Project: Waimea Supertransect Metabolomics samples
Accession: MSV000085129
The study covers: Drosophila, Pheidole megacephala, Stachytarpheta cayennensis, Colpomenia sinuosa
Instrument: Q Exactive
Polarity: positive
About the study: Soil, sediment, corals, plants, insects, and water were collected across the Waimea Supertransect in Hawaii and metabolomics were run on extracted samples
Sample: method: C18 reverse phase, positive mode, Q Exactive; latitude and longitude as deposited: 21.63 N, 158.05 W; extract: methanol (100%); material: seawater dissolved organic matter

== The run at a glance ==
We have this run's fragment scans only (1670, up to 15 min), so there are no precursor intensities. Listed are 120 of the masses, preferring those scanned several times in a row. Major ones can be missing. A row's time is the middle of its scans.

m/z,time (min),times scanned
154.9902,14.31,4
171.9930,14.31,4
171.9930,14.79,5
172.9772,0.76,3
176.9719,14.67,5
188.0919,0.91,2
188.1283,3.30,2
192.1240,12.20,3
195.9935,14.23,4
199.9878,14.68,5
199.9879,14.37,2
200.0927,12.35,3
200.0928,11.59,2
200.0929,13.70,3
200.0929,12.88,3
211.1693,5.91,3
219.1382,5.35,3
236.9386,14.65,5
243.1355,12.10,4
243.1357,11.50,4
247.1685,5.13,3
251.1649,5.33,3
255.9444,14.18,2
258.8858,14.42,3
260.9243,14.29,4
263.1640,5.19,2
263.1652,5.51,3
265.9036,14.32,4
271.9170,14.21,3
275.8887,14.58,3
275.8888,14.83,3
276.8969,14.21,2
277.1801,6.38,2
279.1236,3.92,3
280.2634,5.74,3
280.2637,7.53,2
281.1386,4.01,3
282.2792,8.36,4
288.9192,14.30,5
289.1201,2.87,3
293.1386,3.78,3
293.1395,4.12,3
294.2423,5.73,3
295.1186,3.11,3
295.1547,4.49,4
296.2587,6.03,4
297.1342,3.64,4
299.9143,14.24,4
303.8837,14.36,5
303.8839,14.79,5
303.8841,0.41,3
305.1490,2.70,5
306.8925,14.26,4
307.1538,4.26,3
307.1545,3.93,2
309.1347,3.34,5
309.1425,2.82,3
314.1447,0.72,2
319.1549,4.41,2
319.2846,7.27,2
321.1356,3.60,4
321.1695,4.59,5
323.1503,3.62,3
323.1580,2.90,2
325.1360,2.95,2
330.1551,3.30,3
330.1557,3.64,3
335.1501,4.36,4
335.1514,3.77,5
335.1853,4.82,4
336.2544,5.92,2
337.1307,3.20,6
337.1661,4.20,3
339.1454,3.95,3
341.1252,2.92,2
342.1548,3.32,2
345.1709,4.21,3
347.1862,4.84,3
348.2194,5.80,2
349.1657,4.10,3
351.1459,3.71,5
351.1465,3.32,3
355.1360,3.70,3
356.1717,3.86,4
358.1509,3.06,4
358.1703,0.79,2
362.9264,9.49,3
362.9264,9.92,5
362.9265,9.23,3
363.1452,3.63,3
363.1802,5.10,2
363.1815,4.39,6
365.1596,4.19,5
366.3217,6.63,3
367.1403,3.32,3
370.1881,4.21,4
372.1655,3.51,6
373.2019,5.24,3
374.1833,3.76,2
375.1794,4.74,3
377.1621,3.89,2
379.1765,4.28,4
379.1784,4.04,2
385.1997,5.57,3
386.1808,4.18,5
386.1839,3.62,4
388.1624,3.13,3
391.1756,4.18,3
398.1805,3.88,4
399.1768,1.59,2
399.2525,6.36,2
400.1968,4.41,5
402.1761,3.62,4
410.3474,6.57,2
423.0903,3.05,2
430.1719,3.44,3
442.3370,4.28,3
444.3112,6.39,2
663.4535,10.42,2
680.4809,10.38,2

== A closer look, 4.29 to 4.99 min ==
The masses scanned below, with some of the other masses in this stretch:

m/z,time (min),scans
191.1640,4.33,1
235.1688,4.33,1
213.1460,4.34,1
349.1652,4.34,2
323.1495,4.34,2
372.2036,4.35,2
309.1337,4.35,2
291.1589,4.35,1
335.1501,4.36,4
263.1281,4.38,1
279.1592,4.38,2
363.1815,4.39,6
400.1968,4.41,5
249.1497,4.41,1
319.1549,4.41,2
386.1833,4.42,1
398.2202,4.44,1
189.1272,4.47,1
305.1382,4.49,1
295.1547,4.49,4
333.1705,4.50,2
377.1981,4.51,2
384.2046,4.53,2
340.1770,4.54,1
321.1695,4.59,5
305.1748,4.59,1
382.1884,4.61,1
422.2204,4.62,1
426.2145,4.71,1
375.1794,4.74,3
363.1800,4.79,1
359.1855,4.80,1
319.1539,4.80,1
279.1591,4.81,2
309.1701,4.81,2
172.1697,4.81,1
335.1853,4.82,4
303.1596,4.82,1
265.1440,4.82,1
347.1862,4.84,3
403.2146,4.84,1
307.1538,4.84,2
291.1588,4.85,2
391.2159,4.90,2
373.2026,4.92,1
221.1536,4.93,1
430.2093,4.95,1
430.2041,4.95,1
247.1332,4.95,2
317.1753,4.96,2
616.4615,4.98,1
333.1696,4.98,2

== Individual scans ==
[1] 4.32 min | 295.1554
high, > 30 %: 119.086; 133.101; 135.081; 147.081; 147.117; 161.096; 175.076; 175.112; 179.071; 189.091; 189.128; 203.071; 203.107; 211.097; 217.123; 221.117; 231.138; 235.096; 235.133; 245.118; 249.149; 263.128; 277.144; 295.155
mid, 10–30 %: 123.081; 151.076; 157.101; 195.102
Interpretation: C16H23O5+; most likely C16H22O5 as [M+H]+. No structure assigned.
Peak formulas, by exact mass: 119.086 C9H11+ loss of C7H12O5; 123.081 C8H11O+ loss of C8H12O4; 133.101 C10H13+ loss of C6H10O5; 135.081 C9H11O+ loss of C7H12O4; 147.081 C10H11O+ loss of C6H12O4; 147.117 C11H15+ loss of C5H8O5; 151.076 C9H11O2+ loss of C7H12O3; 157.101 C12H13+ loss of C4H10O5; 161.096 C11H13O+ loss of C5H10O4; 175.076 C11H11O2+ loss of C5H12O3; 175.112 C12H15O+ loss of C4H8O4; 179.071 C10H11O3+ loss of C6H12O2; 189.091 C12H13O2+ loss of C4H10O3; 189.128 C13H17O+ loss of C3H6O4; 195.102 C11H15O3+ loss of C5H8O2; 203.107 C13H15O2+ loss of C3H8O3; 211.097 C11H15O4+ loss of C5H8O; 217.123 C14H17O2+ loss of C2H6O3; 221.117 C13H17O3+ loss of C3H6O2; 231.138 C15H19O2+ loss of CH2O2 + H2O; 235.096 C13H15O4+ loss of C3H8O; 235.133 C14H19O3+ loss of C2H4O2; 245.118 C15H17O3+; 249.149 C15H21O3+ loss of CH2O2; 263.128 C15H19O4+ loss of CH4O; 277.144 C16H21O4+ loss of H2O; 295.155 precursor

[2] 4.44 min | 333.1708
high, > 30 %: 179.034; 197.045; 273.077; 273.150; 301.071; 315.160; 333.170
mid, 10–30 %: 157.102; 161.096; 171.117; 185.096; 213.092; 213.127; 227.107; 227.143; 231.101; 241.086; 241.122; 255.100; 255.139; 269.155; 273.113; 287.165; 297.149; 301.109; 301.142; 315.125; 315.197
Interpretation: Likely metal adduct ion.

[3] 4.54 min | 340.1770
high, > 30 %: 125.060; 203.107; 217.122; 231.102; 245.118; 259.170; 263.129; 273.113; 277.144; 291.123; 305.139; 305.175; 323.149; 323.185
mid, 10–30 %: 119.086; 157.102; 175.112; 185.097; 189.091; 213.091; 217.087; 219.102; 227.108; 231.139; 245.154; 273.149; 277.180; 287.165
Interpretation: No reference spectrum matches. Ranked ion formulas (unconfirmed): C17H26NO6+, score 0.66. Top candidate: [M+NH4]+ of C17H22O6. If C17H26NO6+: fragments: 323.149 C17H23O6+, 305.139 C17H21O5+, 291.123 C16H19O5+, 277.144 C16H21O4+, 273.113 C16H17O4+, 263.129 C15H19O4+, 245.154 C16H21O2+, 245.118 C15H17O3+, 231.139 C15H19O2+, 231.102 C14H15O3+, 227.108 C15H15O2+, 219.102 C13H15O3+, 217.122 C14H17O2+, 213.091 C14H13O2+, 203.107 C13H15O2+, 189.091 C12H13O2+, 185.097 C13H13O+, 175.112 C12H15O+, 157.102 C12H13+, 125.060 C7H9O2+, 119.086 C9H11+.

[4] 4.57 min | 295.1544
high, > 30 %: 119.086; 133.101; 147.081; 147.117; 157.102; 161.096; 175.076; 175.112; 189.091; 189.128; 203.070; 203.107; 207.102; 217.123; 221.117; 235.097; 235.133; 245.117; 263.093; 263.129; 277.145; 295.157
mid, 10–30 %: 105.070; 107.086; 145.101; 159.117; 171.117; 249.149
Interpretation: C16H23O5+; most likely C16H22O5 as [M+H]+. No structure assigned.
Peak formulas, by exact mass: 105.070 C8H9+ loss of C8H14O5; 107.086 C8H11+ loss of C8H12O5; 119.086 C9H11+ loss of C7H12O5; 133.101 C10H13+ loss of C6H10O5; 145.101 C11H13+ loss of C5H10O5; 147.081 C10H11O+ loss of C6H12O4; 147.117 C11H15+ loss of C5H8O5; 157.102 C12H13+ loss of C4H10O5; 159.117 C12H15+ loss of C4H8O5; 161.096 C11H13O+ loss of C5H10O4; 171.117 C13H15+ loss of C3H8O5; 175.076 C11H11O2+ loss of C5H12O3; 175.112 C12H15O+ loss of C4H8O4; 189.091 C12H13O2+ loss of C4H10O3; 189.128 C13H17O+ loss of C3H6O4; 203.107 C13H15O2+ loss of C3H8O3; 207.102 C12H15O3+ loss of C4H8O2; 217.123 C14H17O2+ loss of C2H6O3; 221.117 C13H17O3+ loss of C3H6O2; 235.097 C13H15O4+ loss of C3H8O; 235.133 C14H19O3+ loss of C2H4O2; 245.117 C15H17O3+; 249.149 C15H21O3+ loss of CH2O2; 263.129 C15H19O4+ loss of CH4O; 277.145 C16H21O4+ loss of H2O; 295.157 precursor

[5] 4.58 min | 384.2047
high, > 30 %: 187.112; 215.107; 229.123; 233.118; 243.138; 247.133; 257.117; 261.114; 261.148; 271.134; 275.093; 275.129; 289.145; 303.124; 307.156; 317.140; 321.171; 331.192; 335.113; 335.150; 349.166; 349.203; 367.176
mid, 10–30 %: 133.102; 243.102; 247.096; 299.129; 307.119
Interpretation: Likely metal adduct ion.

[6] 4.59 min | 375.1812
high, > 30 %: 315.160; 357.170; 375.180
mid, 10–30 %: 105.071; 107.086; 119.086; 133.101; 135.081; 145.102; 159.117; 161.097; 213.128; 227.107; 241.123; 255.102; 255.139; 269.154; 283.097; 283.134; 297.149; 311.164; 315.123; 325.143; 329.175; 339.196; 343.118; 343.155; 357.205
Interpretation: C21H27O6+; most likely C21H26O6 as [M+H]+. No structure assigned. Likely class: Prenol lipids.
Peak formulas, by exact mass: 105.071 C8H9+; 107.086 C8H11+; 119.086 C9H11+; 133.101 C10H13+; 135.081 C9H11O+; 145.102 C11H13+; 159.117 C12H15+; 161.097 C11H13O+; 213.128 C15H17O+ loss of C6H10O5; 227.107 C15H15O2+ loss of C6H12O4; 241.123 C16H17O2+ loss of C5H10O4; 255.102 C16H15O3+ loss of C5H12O3; 255.139 C17H19O2+ loss of C4H8O4; 269.154 C18H21O2+ loss of C3H6O4; 283.134 C18H19O3+ loss of C3H8O3; 297.149 C19H21O3+ loss of C2H6O3; 311.164 C20H23O3+ loss of CH2O2 + H2O; 315.123 C18H19O5+ loss of C3H8O; 315.160 C19H23O4+ loss of C2H4O2; 325.143 C20H21O4+; 329.175 C20H25O4+ loss of CH2O2; 343.155 C20H23O5+ loss of CH4O; 357.170 C21H25O5+ loss of H2O; 375.180 precursor

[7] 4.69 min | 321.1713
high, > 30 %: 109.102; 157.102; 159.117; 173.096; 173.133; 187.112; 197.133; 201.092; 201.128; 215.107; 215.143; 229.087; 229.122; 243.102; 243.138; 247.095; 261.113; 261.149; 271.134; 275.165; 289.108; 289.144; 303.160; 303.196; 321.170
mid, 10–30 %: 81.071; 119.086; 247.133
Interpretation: C18H25O5+; most likely C18H24O5 as [M+H]+. No structure assigned.
Peak formulas, by exact mass: 81.071 C6H9+; 109.102 C8H13+; 119.086 C9H11+; 157.102 C12H13+ loss of C6H12O5; 159.117 C12H15+ loss of C6H10O5; 173.096 C12H13O+ loss of C6H12O4; 173.133 C13H17+ loss of C5H8O5; 187.112 C13H15O+ loss of C5H10O4; 197.133 C15H17+ loss of C3H8O5; 201.092 C13H13O2+ loss of C5H12O3; 201.128 C14H17O+ loss of C4H8O4; 215.107 C14H15O2+ loss of C4H10O3; 215.143 C15H19O+ loss of C3H6O4; 229.122 C15H17O2+ loss of C3H8O3; 243.102 C15H15O3+; 243.138 C16H19O2+ loss of C2H6O3; 247.133 C15H19O3+ loss of C3H6O2; 261.113 C15H17O4+ loss of C3H8O; 261.149 C16H21O3+ loss of C2H4O2; 271.134 C17H19O3+; 275.165 C17H23O3+ loss of CH2O2; 289.144 C17H21O4+ loss of CH4O; 303.160 C18H23O4+ loss of H2O; 321.170 precursor

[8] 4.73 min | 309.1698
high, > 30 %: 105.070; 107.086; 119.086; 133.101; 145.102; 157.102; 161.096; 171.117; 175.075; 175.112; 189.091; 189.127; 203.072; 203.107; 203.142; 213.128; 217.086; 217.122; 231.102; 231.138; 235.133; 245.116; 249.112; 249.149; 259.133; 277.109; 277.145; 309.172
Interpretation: The ion is C17H25O5+.
Peak formulas, by exact mass: 105.070 C8H9+; 107.086 C8H11+; 119.086 C9H11+ loss of C8H14O5; 133.101 C10H13+ loss of C7H12O5; 145.102 C11H13+ loss of C6H12O5; 157.102 C12H13+ loss of C5H12O5; 161.096 C11H13O+ loss of C6H12O4; 171.117 C13H15+ loss of C4H10O5; 175.075 C11H11O2+ loss of C6H14O3; 175.112 C12H15O+ loss of C5H10O4; 189.091 C12H13O2+ loss of C5H12O3; 189.127 C13H17O+ loss of C4H8O4; 203.107 C13H15O2+ loss of C4H10O3; 203.142 C14H19O+ loss of C3H6O4; 213.128 C15H17O+; 217.122 C14H17O2+ loss of C3H8O3; 231.102 C14H15O3+; 231.138 C15H19O2+ loss of C2H6O3; 235.133 C14H19O3+ loss of C3H6O2; 249.112 C14H17O4+ loss of C3H8O; 249.149 C15H21O3+ loss of C2H4O2; 259.133 C16H19O3+; 277.145 C16H21O4+ loss of CH4O; 309.172 precursor

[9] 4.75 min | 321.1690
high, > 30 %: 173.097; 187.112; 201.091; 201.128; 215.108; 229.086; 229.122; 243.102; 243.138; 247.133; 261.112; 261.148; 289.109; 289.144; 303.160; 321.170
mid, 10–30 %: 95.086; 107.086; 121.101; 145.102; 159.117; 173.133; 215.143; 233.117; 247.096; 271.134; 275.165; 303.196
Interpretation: The ion is C18H25O5+.
Peak formulas, by exact mass: 95.086 C7H11+; 107.086 C8H11+; 121.101 C9H13+; 145.102 C11H13+ loss of C7H12O5; 159.117 C12H15+ loss of C6H10O5; 173.097 C12H13O+ loss of C6H12O4; 173.133 C13H17+ loss of C5H8O5; 187.112 C13H15O+ loss of C5H10O4; 201.091 C13H13O2+ loss of C5H12O3; 201.128 C14H17O+ loss of C4H8O4; 215.108 C14H15O2+ loss of C4H10O3; 215.143 C15H19O+ loss of C3H6O4; 229.122 C15H17O2+ loss of C3H8O3; 233.117 C14H17O3+ loss of C4H8O2; 243.102 C15H15O3+; 243.138 C16H19O2+ loss of C2H6O3; 247.096 C14H15O4+ loss of C4H10O; 247.133 C15H19O3+ loss of C3H6O2; 261.112 C15H17O4+ loss of C3H8O; 261.148 C16H21O3+ loss of C2H4O2; 271.134 C17H19O3+; 275.165 C17H23O3+ loss of CH2O2; 289.144 C17H21O4+ loss of CH4O; 303.160 C18H23O4+ loss of H2O; 321.170 precursor

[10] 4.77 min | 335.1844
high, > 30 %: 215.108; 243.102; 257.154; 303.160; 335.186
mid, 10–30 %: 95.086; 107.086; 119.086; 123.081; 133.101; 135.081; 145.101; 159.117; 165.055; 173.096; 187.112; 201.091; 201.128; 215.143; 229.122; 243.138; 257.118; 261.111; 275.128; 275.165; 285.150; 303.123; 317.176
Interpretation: The ion is C19H27O5+.
Peak formulas, by exact mass: 95.086 C7H11+; 107.086 C8H11+; 119.086 C9H11+; 123.081 C8H11O+; 133.101 C10H13+; 135.081 C9H11O+; 145.101 C11H13+ loss of C8H14O5; 159.117 C12H15+ loss of C7H12O5; 165.055 C9H9O3+ loss of C10H18O2; 173.096 C12H13O+ loss of C7H14O4; 187.112 C13H15O+ loss of C6H12O4; 201.091 C13H13O2+ loss of C6H14O3; 201.128 C14H17O+ loss of C5H10O4; 215.108 C14H15O2+ loss of C5H12O3; 215.143 C15H19O+ loss of C4H8O4; 229.122 C15H17O2+ loss of C4H10O3; 243.138 C16H19O2+ loss of C3H8O3; 257.118 C16H17O3+; 257.154 C17H21O2+ loss of C2H6O3; 261.111 C15H17O4+ loss of C4H10O; 275.128 C16H19O4+ loss of C3H8O; 275.165 C17H23O3+ loss of C2H4O2; 285.150 C18H21O3+; 303.160 C18H23O4+ loss of CH4O; 317.176 C19H25O4+ loss of H2O; 335.186 precursor

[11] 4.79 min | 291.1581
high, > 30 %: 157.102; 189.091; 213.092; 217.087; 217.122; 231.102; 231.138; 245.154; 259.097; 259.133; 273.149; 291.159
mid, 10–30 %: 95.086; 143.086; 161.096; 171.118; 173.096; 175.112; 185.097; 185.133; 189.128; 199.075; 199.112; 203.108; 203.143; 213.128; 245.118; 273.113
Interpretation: The ion is C17H23O4+.
Peak formulas, by exact mass: 95.086 C7H11+ loss of C10H12O4; 143.086 C11H11+ loss of C6H12O4; 157.102 C12H13+ loss of C5H10O4; 161.096 C11H13O+ loss of C6H10O3; 171.118 C13H15+ loss of C4H8O4; 173.096 C12H13O+ loss of C5H10O3; 175.112 C12H15O+ loss of C5H8O3; 185.097 C13H13O+ loss of C4H10O3; 185.133 C14H17+ loss of C3H6O4; 189.091 C12H13O2+ loss of C5H10O2; 189.128 C13H17O+ loss of C4H6O3; 199.112 C14H15O+ loss of C3H8O3; 203.108 C13H15O2+ loss of C4H8O2; 203.143 C14H19O+ loss of C3H4O3; 213.092 C14H13O2+; 213.128 C15H17O+ loss of C2H6O3; 217.087 C13H13O3+ loss of C4H10O; 217.122 C14H17O2+ loss of C3H6O2; 231.102 C14H15O3+ loss of C3H8O; 231.138 C15H19O2+ loss of C2H4O2; 245.118 C15H17O3+ loss of C2H6O; 245.154 C16H21O2+ loss of CH2O2; 259.133 C16H19O3+ loss of CH4O; 273.149 C17H21O3+ loss of H2O; 291.159 precursor

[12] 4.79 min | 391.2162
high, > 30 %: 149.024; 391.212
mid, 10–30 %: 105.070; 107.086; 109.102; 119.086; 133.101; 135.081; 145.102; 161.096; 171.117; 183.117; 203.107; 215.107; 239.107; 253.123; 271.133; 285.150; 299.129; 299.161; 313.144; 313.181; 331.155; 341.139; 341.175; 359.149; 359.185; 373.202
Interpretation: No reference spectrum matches. No formula scored well. Low-mass fragments fit 171.117 C13H15+, 145.102 C11H13+, 133.101 C10H13+, 119.086 C9H11+, 109.102 C8H13+, 107.086 C8H11+, 105.070 C8H9+.

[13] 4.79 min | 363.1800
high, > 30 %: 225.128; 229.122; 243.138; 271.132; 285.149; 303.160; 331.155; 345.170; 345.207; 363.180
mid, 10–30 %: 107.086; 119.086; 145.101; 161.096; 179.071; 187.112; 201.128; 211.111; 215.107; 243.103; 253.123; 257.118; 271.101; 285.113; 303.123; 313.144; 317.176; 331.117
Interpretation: C20H27O6+; most likely C20H26O6 as [M+H]+. No structure assigned.
Peak formulas, by exact mass: 107.086 C8H11+; 119.086 C9H11+; 145.101 C11H13+; 161.096 C11H13O+; 179.071 C10H11O3+ loss of C10H16O3; 187.112 C13H15O+ loss of C7H12O5; 201.128 C14H17O+ loss of C6H10O5; 211.111 C15H15O+ loss of C5H12O5; 215.107 C14H15O2+ loss of C6H12O4; 225.128 C16H17O+ loss of C4H10O5; 229.122 C15H17O2+ loss of C5H10O4; 243.103 C15H15O3+ loss of C5H12O3; 243.138 C16H19O2+ loss of C4H8O4; 253.123 C17H17O2+; 257.118 C16H17O3+ loss of C4H10O3; 271.132 C17H19O3+ loss of C3H8O3; 285.113 C17H17O4+; 285.149 C18H21O3+ loss of C2H6O3; 303.123 C17H19O5+ loss of C3H8O; 303.160 C18H23O4+ loss of C2H4O2; 313.144 C19H21O4+; 317.176 C19H25O4+ loss of CH2O2; 331.155 C19H23O5+ loss of CH4O; 345.170 C20H25O5+ loss of H2O; 363.180 precursor

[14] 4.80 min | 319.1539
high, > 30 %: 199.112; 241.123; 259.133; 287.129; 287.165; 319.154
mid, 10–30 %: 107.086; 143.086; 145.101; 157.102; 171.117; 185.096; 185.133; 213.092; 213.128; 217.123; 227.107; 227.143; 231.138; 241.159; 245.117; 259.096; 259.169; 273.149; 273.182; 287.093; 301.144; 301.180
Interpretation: The ion is C18H23O5+.
Peak formulas, by exact mass: 107.086 C8H11+; 143.086 C11H11+ loss of C7H12O5; 145.101 C11H13+ loss of C7H10O5; 157.102 C12H13+ loss of C6H10O5; 171.117 C13H15+ loss of C5H8O5; 185.096 C13H13O+ loss of C5H10O4; 185.133 C14H17+ loss of C4H6O5; 199.112 C14H15O+ loss of C4H8O4; 213.092 C14H13O2+ loss of C4H10O3; 213.128 C15H17O+ loss of C3H6O4; 217.123 C14H17O2+ loss of C4H6O3; 227.107 C15H15O2+ loss of C3H8O3; 227.143 C16H19O+ loss of C2H4O4; 231.138 C15H19O2+ loss of C3H4O3; 241.123 C16H17O2+ loss of C2H6O3; 241.159 C17H21O+ loss of CH2O4; 245.117 C15H17O3+ loss of C3H6O2; 259.096 C15H15O4+ loss of C3H8O; 259.133 C16H19O3+ loss of C2H4O2; 273.149 C17H21O3+ loss of CH2O2; 287.129 C17H19O4+ loss of CH4O; 301.144 C18H21O4+ loss of H2O; 319.154 precursor

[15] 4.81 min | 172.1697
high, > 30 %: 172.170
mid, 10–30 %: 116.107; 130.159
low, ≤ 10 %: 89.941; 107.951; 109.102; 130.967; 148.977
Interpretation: C10H22NO+; most likely C10H21NO as [M+H]+. No structure assigned. Likely class: Carboxylic acids and derivatives.
Peak formulas, by exact mass: 109.102 C8H13+; 116.107 C6H14NO+ loss of C4H8; 130.159 C8H20N+ loss of C2H2O; 172.170 precursor
Possible structures for C10H21NO [M+H]+ (probability): N,N-Dibutylacetamide, CCCCN(CCCC)C(C)=O 17%; not listed 83%

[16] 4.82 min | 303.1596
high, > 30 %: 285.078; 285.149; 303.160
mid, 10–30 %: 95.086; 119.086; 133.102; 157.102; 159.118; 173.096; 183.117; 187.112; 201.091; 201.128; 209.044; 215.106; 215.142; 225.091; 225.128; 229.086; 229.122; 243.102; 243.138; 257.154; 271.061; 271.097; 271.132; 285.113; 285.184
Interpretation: The ion is C18H23O4+.
Peak formulas, by exact mass: 95.086 C7H11+; 119.086 C9H11+ loss of C9H12O4; 133.102 C10H13+ loss of C8H10O4; 157.102 C12H13+ loss of C6H10O4; 159.118 C12H15+ loss of C6H8O4; 173.096 C12H13O+ loss of C6H10O3; 183.117 C14H15+ loss of C4H8O4; 187.112 C13H15O+ loss of C5H8O3; 201.091 C13H13O2+ loss of C5H10O2; 201.128 C14H17O+ loss of C4H6O3; 215.106 C14H15O2+ loss of C4H8O2; 225.091 C15H13O2+; 225.128 C16H17O+ loss of C2H6O3; 229.086 C14H13O3+ loss of C4H10O; 229.122 C15H17O2+ loss of C3H6O2; 243.102 C15H15O3+ loss of C3H8O; 243.138 C16H19O2+ loss of C2H4O2; 257.154 C17H21O2+ loss of CH2O2; 285.149 C18H21O3+ loss of H2O; 303.160 precursor

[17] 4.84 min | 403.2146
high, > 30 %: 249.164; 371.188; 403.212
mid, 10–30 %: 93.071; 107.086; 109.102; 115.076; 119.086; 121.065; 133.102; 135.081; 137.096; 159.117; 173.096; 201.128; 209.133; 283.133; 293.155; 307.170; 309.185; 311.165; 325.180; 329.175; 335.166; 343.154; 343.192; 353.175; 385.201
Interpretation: Tentative composition C23H31O6+. A better scan would help confirm this.
Peak formulas, by exact mass: 93.071 C7H9+; 107.086 C8H11+; 109.102 C8H13+; 115.076 C6H11O2+; 119.086 C9H11+; 121.065 C8H9O+; 133.102 C10H13+; 135.081 C9H11O+; 137.096 C9H13O+; 159.117 C12H15+; 173.096 C12H13O+; 201.128 C14H17O+; 209.133 C16H17+ loss of C7H14O6; 249.164 C19H21+ loss of C4H10O6; 283.133 C18H19O3+ loss of C5H12O3; 293.155 C20H21O2+; 307.170 C21H23O2+; 309.185 C21H25O2+ loss of C2H6O4; 311.165 C20H23O3+ loss of C3H8O3; 325.180 C21H25O3+ loss of C2H6O3; 329.175 C20H25O4+ loss of C3H6O2; 335.166 C22H23O3+; 343.154 C20H23O5+ loss of C3H8O; 343.192 C21H27O4+ loss of C2H4O2; 353.175 C22H25O4+; 371.188 C22H27O5+ loss of CH4O; 385.201 C23H29O5+ loss of H2O; 403.212 precursor

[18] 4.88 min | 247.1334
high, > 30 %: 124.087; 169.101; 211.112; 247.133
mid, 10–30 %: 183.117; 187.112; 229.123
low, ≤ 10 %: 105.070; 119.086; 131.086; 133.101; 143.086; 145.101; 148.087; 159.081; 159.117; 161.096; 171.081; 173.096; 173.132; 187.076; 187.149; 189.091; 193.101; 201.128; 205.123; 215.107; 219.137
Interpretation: The ion is C15H19O3+.
Peak formulas, by exact mass: 119.086 C9H11+ loss of C6H8O3; 145.101 C11H13+ loss of C4H6O3; 159.081 C11H11O+ loss of C4H8O2; 159.117 C12H15+ loss of C3H4O3; 169.101 C13H13+ loss of C2H6O3; 171.081 C12H11O+ loss of C3H8O2; 173.096 C12H13O+ loss of C3H6O2; 183.117 C14H15+ loss of CH2O2 + H2O; 187.076 C12H11O2+ loss of C3H8O; 187.112 C13H15O+ loss of C2H4O2; 201.128 C14H17O+ loss of CH2O2; 211.112 C15H15O+ loss of 2 H2O; 229.123 C15H17O2+ loss of H2O; 247.133 precursor

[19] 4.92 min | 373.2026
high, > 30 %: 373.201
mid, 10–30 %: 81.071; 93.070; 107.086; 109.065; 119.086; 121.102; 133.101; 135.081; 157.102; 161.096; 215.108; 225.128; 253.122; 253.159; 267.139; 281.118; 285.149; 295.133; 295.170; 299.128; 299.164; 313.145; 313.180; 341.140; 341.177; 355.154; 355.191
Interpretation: Tentative composition C22H29O5+.
Peak formulas, by exact mass: 81.071 C6H9+; 93.070 C7H9+; 107.086 C8H11+; 109.065 C7H9O+; 119.086 C9H11+; 121.102 C9H13+; 133.101 C10H13+; 135.081 C9H11O+; 157.102 C12H13+; 161.096 C11H13O+; 215.108 C14H15O2+ loss of C8H14O3; 225.128 C16H17O+ loss of C6H12O4; 253.122 C17H17O2+ loss of C5H12O3; 253.159 C18H21O+ loss of C4H8O4; 267.139 C18H19O2+ loss of C4H10O3; 285.149 C18H21O3+ loss of C4H8O2; 295.133 C19H19O3+; 295.170 C20H23O2+ loss of C2H6O3; 299.128 C18H19O4+ loss of C4H10O; 299.164 C19H23O3+ loss of C3H6O2; 313.145 C19H21O4+ loss of C3H8O; 313.180 C20H25O3+ loss of C2H4O2; 341.177 C21H25O4+ loss of CH4O; 355.191 C22H27O4+ loss of H2O; 373.201 precursor
Possible structures for C22H28O5 [M+H]+ (probability): meprednisone, CC1CC2C3CCC4=CC(=O)C=CC4(C)C3C(=O)CC2(C)C1(O)C(=O)CO 25%; not listed 75%

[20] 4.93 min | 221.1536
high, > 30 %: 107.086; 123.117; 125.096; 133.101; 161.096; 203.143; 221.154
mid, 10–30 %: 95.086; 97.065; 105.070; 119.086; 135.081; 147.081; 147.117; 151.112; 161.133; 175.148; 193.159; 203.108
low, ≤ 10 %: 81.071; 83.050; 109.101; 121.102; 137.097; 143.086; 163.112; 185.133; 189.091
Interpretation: The ion is C14H21O2+.
Peak formulas, by exact mass: 81.071 C6H9+ loss of C8H12O2; 83.050 C5H7O+ loss of C9H14O; 95.086 C7H11+ loss of C7H10O2; 97.065 C6H9O+ loss of C8H12O; 105.070 C8H9+ loss of C6H12O2; 107.086 C8H11+ loss of C6H10O2; 109.101 C8H13+ loss of C6H8O2; 119.086 C9H11+ loss of C5H10O2; 121.102 C9H13+ loss of C5H8O2; 123.117 C9H15+ loss of C5H6O2; 125.096 C8H13O+ loss of C6H8O; 133.101 C10H13+ loss of C4H8O2; 135.081 C9H11O+ loss of C5H10O; 137.097 C9H13O+ loss of C5H8O; 143.086 C11H11+; 147.081 C10H11O+ loss of C4H10O; 147.117 C11H15+ loss of C3H6O2; 151.112 C10H15O+ loss of C4H6O; 161.096 C11H13O+ loss of C3H8O; 161.133 C12H17+ loss of C2H4O2; 163.112 C11H15O+ loss of C3H6O; 175.148 C13H19+ loss of CH2O2; 185.133 C14H17+ loss of 2 H2O; 193.159 C13H21O+ loss of CO; 203.143 C14H19O+ loss of H2O; 221.154 precursor

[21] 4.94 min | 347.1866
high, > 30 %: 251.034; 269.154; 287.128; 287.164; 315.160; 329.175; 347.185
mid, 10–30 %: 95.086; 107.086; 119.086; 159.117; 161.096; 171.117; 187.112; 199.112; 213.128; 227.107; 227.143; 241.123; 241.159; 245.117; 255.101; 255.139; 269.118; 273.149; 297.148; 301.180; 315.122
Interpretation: The ion is C20H27O5+.
Peak formulas, by exact mass: 95.086 C7H11+; 107.086 C8H11+; 119.086 C9H11+; 159.117 C12H15+ loss of C8H12O5; 161.096 C11H13O+ loss of C9H14O4; 171.117 C13H15+ loss of C7H12O5; 187.112 C13H15O+ loss of C7H12O4; 199.112 C14H15O+ loss of C6H12O4; 213.128 C15H17O+ loss of C5H10O4; 227.107 C15H15O2+ loss of C5H12O3; 227.143 C16H19O+ loss of C4H8O4; 241.123 C16H17O2+ loss of C4H10O3; 241.159 C17H21O+ loss of C3H6O4; 245.117 C15H17O3+ loss of C5H10O2; 255.139 C17H19O2+ loss of C3H8O3; 269.118 C17H17O3+; 269.154 C18H21O2+ loss of C2H6O3; 273.149 C17H21O3+ loss of C3H6O2; 287.128 C17H19O4+ loss of C3H8O; 287.164 C18H23O3+ loss of C2H4O2; 297.148 C19H21O3+; 301.180 C19H25O3+ loss of CH2O2; 315.160 C19H23O4+ loss of CH4O; 329.175 C20H25O4+ loss of H2O; 347.185 precursor

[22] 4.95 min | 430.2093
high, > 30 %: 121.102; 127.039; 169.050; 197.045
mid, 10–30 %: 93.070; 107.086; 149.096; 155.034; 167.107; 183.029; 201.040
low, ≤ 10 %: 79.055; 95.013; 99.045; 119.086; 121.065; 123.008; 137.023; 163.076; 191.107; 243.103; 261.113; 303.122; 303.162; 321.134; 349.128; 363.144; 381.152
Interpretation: Probably not a sample metabolite as such: calcium adduct ion, CaC14H36N3O9+.

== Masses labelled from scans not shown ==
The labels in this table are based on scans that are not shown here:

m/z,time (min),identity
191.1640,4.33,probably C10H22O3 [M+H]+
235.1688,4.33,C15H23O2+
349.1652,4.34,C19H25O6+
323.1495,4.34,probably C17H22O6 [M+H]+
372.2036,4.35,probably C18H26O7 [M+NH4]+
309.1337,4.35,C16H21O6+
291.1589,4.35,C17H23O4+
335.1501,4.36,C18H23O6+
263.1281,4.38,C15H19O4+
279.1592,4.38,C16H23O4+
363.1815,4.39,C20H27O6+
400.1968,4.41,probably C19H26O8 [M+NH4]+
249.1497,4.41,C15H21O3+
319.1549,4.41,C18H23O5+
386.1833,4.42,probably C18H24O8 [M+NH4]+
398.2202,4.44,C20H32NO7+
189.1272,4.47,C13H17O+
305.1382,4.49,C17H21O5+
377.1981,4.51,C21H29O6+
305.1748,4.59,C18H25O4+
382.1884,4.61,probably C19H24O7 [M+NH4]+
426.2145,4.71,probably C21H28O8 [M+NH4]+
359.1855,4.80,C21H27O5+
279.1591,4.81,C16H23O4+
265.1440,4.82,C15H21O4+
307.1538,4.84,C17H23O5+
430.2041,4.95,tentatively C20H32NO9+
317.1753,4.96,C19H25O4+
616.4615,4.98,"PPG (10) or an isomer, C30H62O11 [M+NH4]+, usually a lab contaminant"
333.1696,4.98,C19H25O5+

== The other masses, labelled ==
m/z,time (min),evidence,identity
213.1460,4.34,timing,probably [M+Na]+ of the molecule that gives 191.1640 (C10H22O3)
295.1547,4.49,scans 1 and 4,probably C16H22O5 [M+H]+
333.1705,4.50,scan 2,probably a metal adduct ion
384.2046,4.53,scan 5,probably a metal adduct ion
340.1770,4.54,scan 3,unknown
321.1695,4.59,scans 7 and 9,probably C18H24O5 [M+H]+
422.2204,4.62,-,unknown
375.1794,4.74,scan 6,probably C21H26O6 [M+H]+
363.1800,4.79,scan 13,probably C20H26O6 [M+H]+
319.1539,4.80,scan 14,C18H23O5+
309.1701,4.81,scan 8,C17H25O5+
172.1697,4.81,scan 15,probably C10H21NO [M+H]+
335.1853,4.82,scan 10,C19H27O5+
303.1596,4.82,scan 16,C18H23O4+
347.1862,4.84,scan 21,C20H27O5+
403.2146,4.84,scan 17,tentatively C23H31O6+
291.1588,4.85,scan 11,C17H23O4+
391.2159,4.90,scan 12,unknown
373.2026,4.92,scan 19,tentatively C22H29O5+
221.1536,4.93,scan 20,C14H21O2+
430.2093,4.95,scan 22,probably a calcium adduct ion
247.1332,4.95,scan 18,C15H19O3+

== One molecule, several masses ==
- At 4.33 min, 2 masses probably come from one molecule, C10H22O3: 191.1640 [M+H]+ and 213.1460 [M+Na]+.